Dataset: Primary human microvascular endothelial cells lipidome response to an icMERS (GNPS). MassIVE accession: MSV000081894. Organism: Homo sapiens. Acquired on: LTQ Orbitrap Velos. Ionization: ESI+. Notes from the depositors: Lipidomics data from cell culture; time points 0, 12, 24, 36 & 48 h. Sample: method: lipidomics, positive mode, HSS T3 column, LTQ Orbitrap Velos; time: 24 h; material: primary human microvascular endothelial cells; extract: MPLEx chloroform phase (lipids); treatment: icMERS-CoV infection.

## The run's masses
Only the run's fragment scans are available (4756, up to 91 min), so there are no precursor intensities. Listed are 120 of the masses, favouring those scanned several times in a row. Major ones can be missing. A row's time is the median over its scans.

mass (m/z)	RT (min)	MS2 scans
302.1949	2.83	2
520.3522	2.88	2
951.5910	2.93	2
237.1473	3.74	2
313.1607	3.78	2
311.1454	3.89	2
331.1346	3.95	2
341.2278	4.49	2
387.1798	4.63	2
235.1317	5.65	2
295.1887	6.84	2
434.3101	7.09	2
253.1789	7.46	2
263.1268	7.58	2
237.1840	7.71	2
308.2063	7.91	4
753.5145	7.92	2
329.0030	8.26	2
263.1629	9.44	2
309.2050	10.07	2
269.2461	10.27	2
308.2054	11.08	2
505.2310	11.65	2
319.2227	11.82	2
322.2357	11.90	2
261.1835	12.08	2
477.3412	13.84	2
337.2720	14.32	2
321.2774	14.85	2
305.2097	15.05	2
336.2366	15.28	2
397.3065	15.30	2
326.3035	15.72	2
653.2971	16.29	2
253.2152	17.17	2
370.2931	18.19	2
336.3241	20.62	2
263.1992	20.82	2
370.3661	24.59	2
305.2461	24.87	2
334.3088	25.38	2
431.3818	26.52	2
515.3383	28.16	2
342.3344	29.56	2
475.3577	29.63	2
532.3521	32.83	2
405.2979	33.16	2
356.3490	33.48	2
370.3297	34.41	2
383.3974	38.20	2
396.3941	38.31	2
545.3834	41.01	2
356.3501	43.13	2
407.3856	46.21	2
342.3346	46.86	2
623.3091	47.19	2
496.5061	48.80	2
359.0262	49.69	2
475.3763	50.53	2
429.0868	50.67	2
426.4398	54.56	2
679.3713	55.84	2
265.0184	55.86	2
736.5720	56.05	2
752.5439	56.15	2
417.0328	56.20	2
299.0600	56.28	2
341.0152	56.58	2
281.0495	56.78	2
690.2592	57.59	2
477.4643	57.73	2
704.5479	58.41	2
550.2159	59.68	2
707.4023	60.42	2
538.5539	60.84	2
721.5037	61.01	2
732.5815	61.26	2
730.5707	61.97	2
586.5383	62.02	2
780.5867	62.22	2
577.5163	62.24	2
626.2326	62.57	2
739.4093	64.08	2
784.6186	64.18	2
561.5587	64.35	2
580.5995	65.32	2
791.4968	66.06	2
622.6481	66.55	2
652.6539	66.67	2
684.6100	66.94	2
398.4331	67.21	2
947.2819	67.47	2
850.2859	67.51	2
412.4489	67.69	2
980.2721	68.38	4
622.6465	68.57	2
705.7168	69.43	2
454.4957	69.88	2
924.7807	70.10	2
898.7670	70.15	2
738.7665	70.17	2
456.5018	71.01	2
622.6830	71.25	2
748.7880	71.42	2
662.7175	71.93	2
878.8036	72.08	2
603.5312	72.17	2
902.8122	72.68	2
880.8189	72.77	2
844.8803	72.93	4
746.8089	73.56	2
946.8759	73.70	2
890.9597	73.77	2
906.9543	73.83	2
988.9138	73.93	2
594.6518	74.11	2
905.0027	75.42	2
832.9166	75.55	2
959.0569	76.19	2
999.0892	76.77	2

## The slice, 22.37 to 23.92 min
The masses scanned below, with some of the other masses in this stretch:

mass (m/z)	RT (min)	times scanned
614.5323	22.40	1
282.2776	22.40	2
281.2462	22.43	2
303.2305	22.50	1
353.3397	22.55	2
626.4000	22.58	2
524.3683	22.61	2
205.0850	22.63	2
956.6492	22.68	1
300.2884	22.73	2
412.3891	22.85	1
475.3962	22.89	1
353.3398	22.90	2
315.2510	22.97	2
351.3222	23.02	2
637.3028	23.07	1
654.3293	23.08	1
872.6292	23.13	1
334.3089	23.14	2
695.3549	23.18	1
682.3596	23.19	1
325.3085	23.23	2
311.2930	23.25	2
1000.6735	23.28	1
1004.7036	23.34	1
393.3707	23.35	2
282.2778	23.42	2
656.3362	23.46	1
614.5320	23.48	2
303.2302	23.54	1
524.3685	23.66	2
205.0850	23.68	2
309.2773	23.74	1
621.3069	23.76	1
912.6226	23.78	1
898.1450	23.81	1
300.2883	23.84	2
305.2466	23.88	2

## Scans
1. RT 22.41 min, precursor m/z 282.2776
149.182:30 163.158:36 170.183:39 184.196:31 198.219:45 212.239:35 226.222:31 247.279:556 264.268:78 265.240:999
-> Composition C18H36NO+; not identified further.

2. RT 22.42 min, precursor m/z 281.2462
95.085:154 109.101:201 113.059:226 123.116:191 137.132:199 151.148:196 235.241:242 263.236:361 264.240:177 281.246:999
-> Composition C18H33O2+; not identified further. (p = 1.00).
Fragment ions:
95.085 = C7H11+ (loss of C11H22O2)
109.101 = C8H13+ (loss of C10H20O2)
113.059 = C6H9O2+ (loss of C12H24)
123.116 = C9H15+ (loss of C9H18O2)
137.132 = C10H17+ (loss of C8H16O2)
151.148 = C11H19+ (loss of C7H14O2)
235.241 = C17H31+ (loss of CH2O2)
263.236 = C18H31O+ (loss of H2O)
281.246 = C18H33O2+ (precursor)

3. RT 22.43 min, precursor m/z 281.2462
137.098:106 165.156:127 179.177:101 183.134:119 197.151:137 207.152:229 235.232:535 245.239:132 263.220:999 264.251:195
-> Tentative composition C18H33O2+. A better scan would help confirm this. Much of the strong signal is not assigned to this ion.

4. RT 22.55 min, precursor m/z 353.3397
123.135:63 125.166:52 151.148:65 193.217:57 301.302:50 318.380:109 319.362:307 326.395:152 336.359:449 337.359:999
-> Tentative composition C23H45O2+. A better scan would help confirm this. Much of the strong signal is not assigned to this ion.

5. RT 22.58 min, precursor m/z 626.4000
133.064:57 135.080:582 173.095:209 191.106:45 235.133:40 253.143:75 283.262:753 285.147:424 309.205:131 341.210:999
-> Likely formula C37H52O7 ([M+NH4]+, ion C37H56NO7+). (p = 0.93). Likely class: Benzene and substituted derivatives.
Fragment ions:
133.064 = C9H9O+
135.080 = C9H11O+
173.095 = C12H13O+
191.106 = C12H15O2+
235.133 = C14H19O3+
253.143 = C14H21O4+
283.262 = C18H35O2+
285.147 = C18H21O3+
309.205 = C18H29O4+
341.210 = C22H29O3+

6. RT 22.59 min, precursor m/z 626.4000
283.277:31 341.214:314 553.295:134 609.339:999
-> Composition C37H56NO7+; not identified further. A better scan would help confirm this. Much of the strong signal is not assigned to this ion.

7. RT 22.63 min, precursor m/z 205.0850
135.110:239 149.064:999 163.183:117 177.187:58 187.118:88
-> Tentative composition C12H13O3+. Much of the strong signal is not assigned to this ion.

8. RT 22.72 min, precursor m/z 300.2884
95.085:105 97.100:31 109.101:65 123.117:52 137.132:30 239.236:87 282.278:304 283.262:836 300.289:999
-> [M+H]+ of C18H37NO2; a weak lead is Palmitoylethanolamide, CCCCCCCCCCCCCCCC(=O)NCCO or something close to it. (p = 0.52). Likely class: Organonitrogen compounds.
Fragment ions:
95.085 = C7H11+
109.101 = C8H13+
123.117 = C9H15+
239.236 = C16H31O+ (loss of C2H7NO)
282.278 = C18H36NO+ (loss of H2O)
283.262 = C18H35O2+ (loss of NH3)
300.289 = C18H38NO2+ (precursor)

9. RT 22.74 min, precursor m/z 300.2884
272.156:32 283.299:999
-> Composition C18H38NO2+; not identified further. Much of the strong signal is not assigned to this ion.

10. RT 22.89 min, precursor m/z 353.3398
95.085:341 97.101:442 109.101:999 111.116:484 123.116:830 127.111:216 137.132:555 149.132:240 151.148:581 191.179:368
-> Likely formula C23H44O2 ([M+H]+, ion C23H45O2+). (p = 0.93).
Fragment ions:
95.085 = C7H11+
97.101 = C7H13+
109.101 = C8H13+
111.116 = C8H15+
123.116 = C9H15+
127.111 = C8H15O+
137.132 = C10H17+
149.132 = C11H17+
151.148 = C11H19+
191.179 = C14H23+

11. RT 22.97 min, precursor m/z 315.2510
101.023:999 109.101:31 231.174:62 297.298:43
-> Likely formula C18H34O4 ([M+H]+, ion C18H35O4+). (p = 0.96). Likely class: Fatty Acyls.
Fragment ions:
101.023 = C4H5O3+
231.174 = C16H23O+
Chance of each structure for C18H34O4 [M+H]+:
4-oxo-4-tetradecoxybutanoic acid, CCCCCCCCCCCCCCOC(=O)CCC(=O)O, p=0.12
not listed, p=0.88

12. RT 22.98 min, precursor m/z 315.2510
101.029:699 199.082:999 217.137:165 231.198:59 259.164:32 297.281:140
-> Composition C18H35O4+; not identified further. A better scan would help confirm this. Much of the strong signal is not assigned to this ion.

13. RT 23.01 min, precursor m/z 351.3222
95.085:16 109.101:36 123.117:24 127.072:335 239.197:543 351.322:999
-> Fragments with one fitting formula: 109.101 C8H13+. Formula candidates: C21H44NaO2+, score 0.11.

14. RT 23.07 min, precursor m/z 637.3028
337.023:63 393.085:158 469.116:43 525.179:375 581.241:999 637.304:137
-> Tentative composition C33H51O8P2+. This ion alone may not settle the call. (p = 0.70).
Fragment ions:
337.023 = C11H15O8P2+
393.085 = C15H23O8P2+
469.116 = C21H27O8P2+ (loss of C12H24)
525.179 = C25H35O8P2+ (loss of C8H16)
581.241 = C29H43O8P2+ (loss of C4H8)
637.304 = C33H51O8P2+ (precursor)

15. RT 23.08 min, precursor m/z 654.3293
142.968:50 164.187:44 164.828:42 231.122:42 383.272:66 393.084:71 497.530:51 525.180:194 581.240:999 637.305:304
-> Tentative composition C33H54NO8P2+. (p = 0.58).
Fragment ions:
231.122 = C11H19O5+
393.084 = C15H23O8P2+
581.240 = C29H43O8P2+ (loss of C4H11N)
637.305 = C33H51O8P2+ (loss of NH3)
Chance of each structure for C33H50O8P2 [M+NH4]+:
CC(C)(C)c1ccc(OP2(=O)OCC3(CO2)COP(=O)(Oc2ccc(C(C)(C)C)cc2C(C)(C)C)OC3)c(C(C)(C)C)c1, p=0.33
not listed, p=0.67

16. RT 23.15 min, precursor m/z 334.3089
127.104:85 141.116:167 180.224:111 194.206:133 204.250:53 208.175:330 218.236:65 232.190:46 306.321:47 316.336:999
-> Tentative composition C22H40NO+. Much of the strong signal is not assigned to this ion.

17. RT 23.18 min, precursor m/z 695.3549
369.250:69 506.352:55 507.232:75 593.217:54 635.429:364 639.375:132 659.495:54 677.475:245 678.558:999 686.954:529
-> Tentative composition C35H57N2O8P2+. This ion alone may not settle the call. Much of the strong signal is not assigned to this ion.

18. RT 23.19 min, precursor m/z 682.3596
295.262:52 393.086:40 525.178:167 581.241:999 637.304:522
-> Neutral losses: C2H7N to 637.304. Formula candidates: C31H56NO15+, score 0.34.

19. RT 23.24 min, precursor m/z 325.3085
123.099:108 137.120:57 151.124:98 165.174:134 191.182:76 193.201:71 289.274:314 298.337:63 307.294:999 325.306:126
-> Composition C21H41O2+; not identified further. A better scan would help confirm this.

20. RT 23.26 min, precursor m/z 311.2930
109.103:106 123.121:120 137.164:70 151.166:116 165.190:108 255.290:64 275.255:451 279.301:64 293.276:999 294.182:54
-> Tentative composition C20H39O2+. Much of the strong signal is not assigned to this ion.

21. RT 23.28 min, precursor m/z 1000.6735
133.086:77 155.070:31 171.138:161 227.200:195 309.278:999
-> Fragments with one fitting formula: 171.138 C10H19O2+, 133.086 C6H13O3+.

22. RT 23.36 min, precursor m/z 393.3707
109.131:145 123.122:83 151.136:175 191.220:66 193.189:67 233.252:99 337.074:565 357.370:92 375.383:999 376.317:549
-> Tentative composition C26H49O2+. A better scan would help confirm this. Much of the strong signal is not assigned to this ion.

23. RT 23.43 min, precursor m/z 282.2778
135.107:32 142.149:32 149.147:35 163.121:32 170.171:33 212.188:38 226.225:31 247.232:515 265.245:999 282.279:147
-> Tentative composition C18H36NO+. Much of the strong signal is not assigned to this ion.

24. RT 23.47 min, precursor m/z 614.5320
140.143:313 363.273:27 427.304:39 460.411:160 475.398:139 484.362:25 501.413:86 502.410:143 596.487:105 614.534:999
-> Formula candidates: C36H72NO6+, score 0.75. Assuming C36H72NO6+: assigned product ions: 502.410 C28H56NO6+, 501.413 C29H57O6+, 475.398 C27H55O6+, 363.273 C19H39O6+.

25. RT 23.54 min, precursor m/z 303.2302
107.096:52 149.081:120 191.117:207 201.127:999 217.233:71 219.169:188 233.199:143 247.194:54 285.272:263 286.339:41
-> Tentative composition C20H31O2+. (p = 0.83).
Fragment ions:
201.127 = C14H17O+ (loss of C6H14O)

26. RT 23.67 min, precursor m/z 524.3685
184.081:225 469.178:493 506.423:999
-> Tentative composition C26H55NO7P+. Much of the strong signal is not assigned to this ion.

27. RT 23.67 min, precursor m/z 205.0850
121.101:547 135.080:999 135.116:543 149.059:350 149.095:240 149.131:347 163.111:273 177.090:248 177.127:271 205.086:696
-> Tentative composition C12H13O3+. (p = 0.71).
Fragment ions:
121.101 = C9H13+ (loss of C3O3)
135.080 = C9H11O+ (loss of C3H2O2)
149.059 = C9H9O2+ (loss of C3H4O)
149.095 = C10H13O+ (loss of C2O2)
177.090 = C11H13O2+ (loss of CO)
205.086 = C12H13O3+ (precursor)

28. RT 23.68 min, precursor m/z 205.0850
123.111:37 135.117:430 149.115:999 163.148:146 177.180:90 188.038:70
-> Composition C12H13O3+; not identified further. A better scan would help confirm this. Much of the strong signal is not assigned to this ion.

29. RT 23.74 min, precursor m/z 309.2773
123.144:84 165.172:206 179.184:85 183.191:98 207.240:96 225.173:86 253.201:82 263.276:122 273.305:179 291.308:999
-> Tentative composition C20H37O2+. Much of the strong signal is not assigned to this ion.

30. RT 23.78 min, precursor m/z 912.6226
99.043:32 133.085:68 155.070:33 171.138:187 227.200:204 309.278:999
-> Likely formula C46H86O16 ([M+NH4]+, ion C46H90NO16+). (p = 0.82).
Fragment ions:
133.085 = C6H13O3+
171.138 = C10H19O2+
227.200 = C14H27O2+
309.278 = C20H37O2+
Chance of each structure for C46H86O16 [M+NH4]+:
CCCCCCCCC=CCCCCCCCC(=O)OCCOCCOCCOCCOCCOCCOCCOCCOCCOCCOCCOC(=O)CCCCC(=O)O (in silico), p=0.16
not listed, p=0.84

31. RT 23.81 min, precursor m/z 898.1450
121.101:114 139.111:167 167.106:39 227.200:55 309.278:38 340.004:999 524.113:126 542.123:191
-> Fragments with one fitting formula: 139.111 C9H15O+, 121.101 C9H13+.

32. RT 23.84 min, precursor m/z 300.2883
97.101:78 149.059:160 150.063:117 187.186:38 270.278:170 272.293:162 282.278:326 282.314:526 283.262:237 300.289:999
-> Composition C18H38NO2+; not identified further. (p = 0.98).
Fragment ions:
97.101 = C7H13+
270.278 = C17H36NO+ (loss of CH2O)
272.293 = C17H38NO+ (loss of CO)
282.278 = C18H36NO+ (loss of H2O)
283.262 = C18H35O2+ (loss of NH3)
300.289 = C18H38NO2+ (precursor)
Chance of each structure for C18H37NO2 [M+H]+:
3-dehydro-sphinganine, CCCCCCCCCCCCCCCC(=O)C(N)CO, p=0.13
not listed, p=0.87

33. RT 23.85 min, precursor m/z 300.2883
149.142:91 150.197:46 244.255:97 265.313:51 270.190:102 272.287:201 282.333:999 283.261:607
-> Composition C18H38NO2+; not identified further.

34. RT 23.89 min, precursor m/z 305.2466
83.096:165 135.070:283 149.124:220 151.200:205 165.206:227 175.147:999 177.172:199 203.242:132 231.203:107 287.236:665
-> Composition C20H33O2+; not identified further. (p = 0.99).
Fragment ions:
175.147 = C13H19+ (loss of C7H14O2)
287.236 = C20H31O+ (loss of H2O)
Chance of each structure for C20H32O2 [M+H]+:
mestanolone, CC12CCC(=O)CC1CCC1C2CCC2(C)C1CCC2(C)O, p=0.26
not listed, p=0.74

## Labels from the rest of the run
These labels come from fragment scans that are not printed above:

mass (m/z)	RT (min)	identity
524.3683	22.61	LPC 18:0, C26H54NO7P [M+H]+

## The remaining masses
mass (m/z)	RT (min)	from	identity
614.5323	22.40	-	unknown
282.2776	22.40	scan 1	probably C18H36NO+
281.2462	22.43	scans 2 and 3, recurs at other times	C18H33O2+ (perhaps background, or a peak's tail)
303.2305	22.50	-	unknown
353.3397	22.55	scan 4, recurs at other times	tentatively C23H45O2+ (the spectrum may be mixed) (perhaps background, or a peak's tail)
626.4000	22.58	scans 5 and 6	probably C37H52O7 [M+NH4]+
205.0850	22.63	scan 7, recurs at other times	tentatively C12H13O3+ (the spectrum may be mixed) (perhaps background, or a peak's tail)
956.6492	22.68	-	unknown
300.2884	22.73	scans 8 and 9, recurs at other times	tentatively Palmitoylethanolamide or an isomer, C18H37NO2 [M+H]+ (perhaps background, or a peak's tail)
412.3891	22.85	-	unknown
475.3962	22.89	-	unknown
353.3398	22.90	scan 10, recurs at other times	probably C23H44O2 [M+H]+ (perhaps background, or a peak's tail)
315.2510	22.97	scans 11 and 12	probably C18H34O4 [M+H]+
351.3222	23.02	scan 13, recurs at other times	unknown (perhaps background, or a peak's tail)
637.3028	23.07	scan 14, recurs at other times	tentatively C33H51O8P2+ (perhaps background, or a peak's tail)
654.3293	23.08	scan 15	tentatively C33H54NO8P2+
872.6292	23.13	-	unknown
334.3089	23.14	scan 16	tentatively C22H40NO+ (the spectrum may be mixed)
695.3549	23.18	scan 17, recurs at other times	tentatively C35H57N2O8P2+ (the spectrum may be mixed) (perhaps background, or a peak's tail)
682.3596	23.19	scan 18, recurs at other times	unknown (perhaps background, or a peak's tail)
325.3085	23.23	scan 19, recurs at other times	probably C21H41O2+ (perhaps background, or a peak's tail)
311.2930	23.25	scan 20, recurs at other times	tentatively C20H39O2+ (the spectrum may be mixed) (perhaps background, or a peak's tail)
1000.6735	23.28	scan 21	unknown
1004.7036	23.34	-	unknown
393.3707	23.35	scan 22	tentatively C26H49O2+ (the spectrum may be mixed)
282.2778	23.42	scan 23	tentatively C18H36NO+ (the spectrum may be mixed)
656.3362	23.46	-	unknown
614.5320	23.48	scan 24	unknown
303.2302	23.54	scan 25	tentatively C20H31O2+
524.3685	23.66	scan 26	tentatively C26H55NO7P+ (the spectrum may be mixed)
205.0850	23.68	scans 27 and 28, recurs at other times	tentatively C12H13O3+ (perhaps background, or a peak's tail)
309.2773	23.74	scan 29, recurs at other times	tentatively C20H37O2+ (the spectrum may be mixed) (perhaps background, or a peak's tail)
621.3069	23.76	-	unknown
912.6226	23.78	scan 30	probably C46H86O16 [M+NH4]+
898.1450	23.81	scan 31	unknown
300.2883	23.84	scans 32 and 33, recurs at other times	C18H38NO2+ (perhaps background, or a peak's tail)
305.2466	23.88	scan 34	C20H33O2+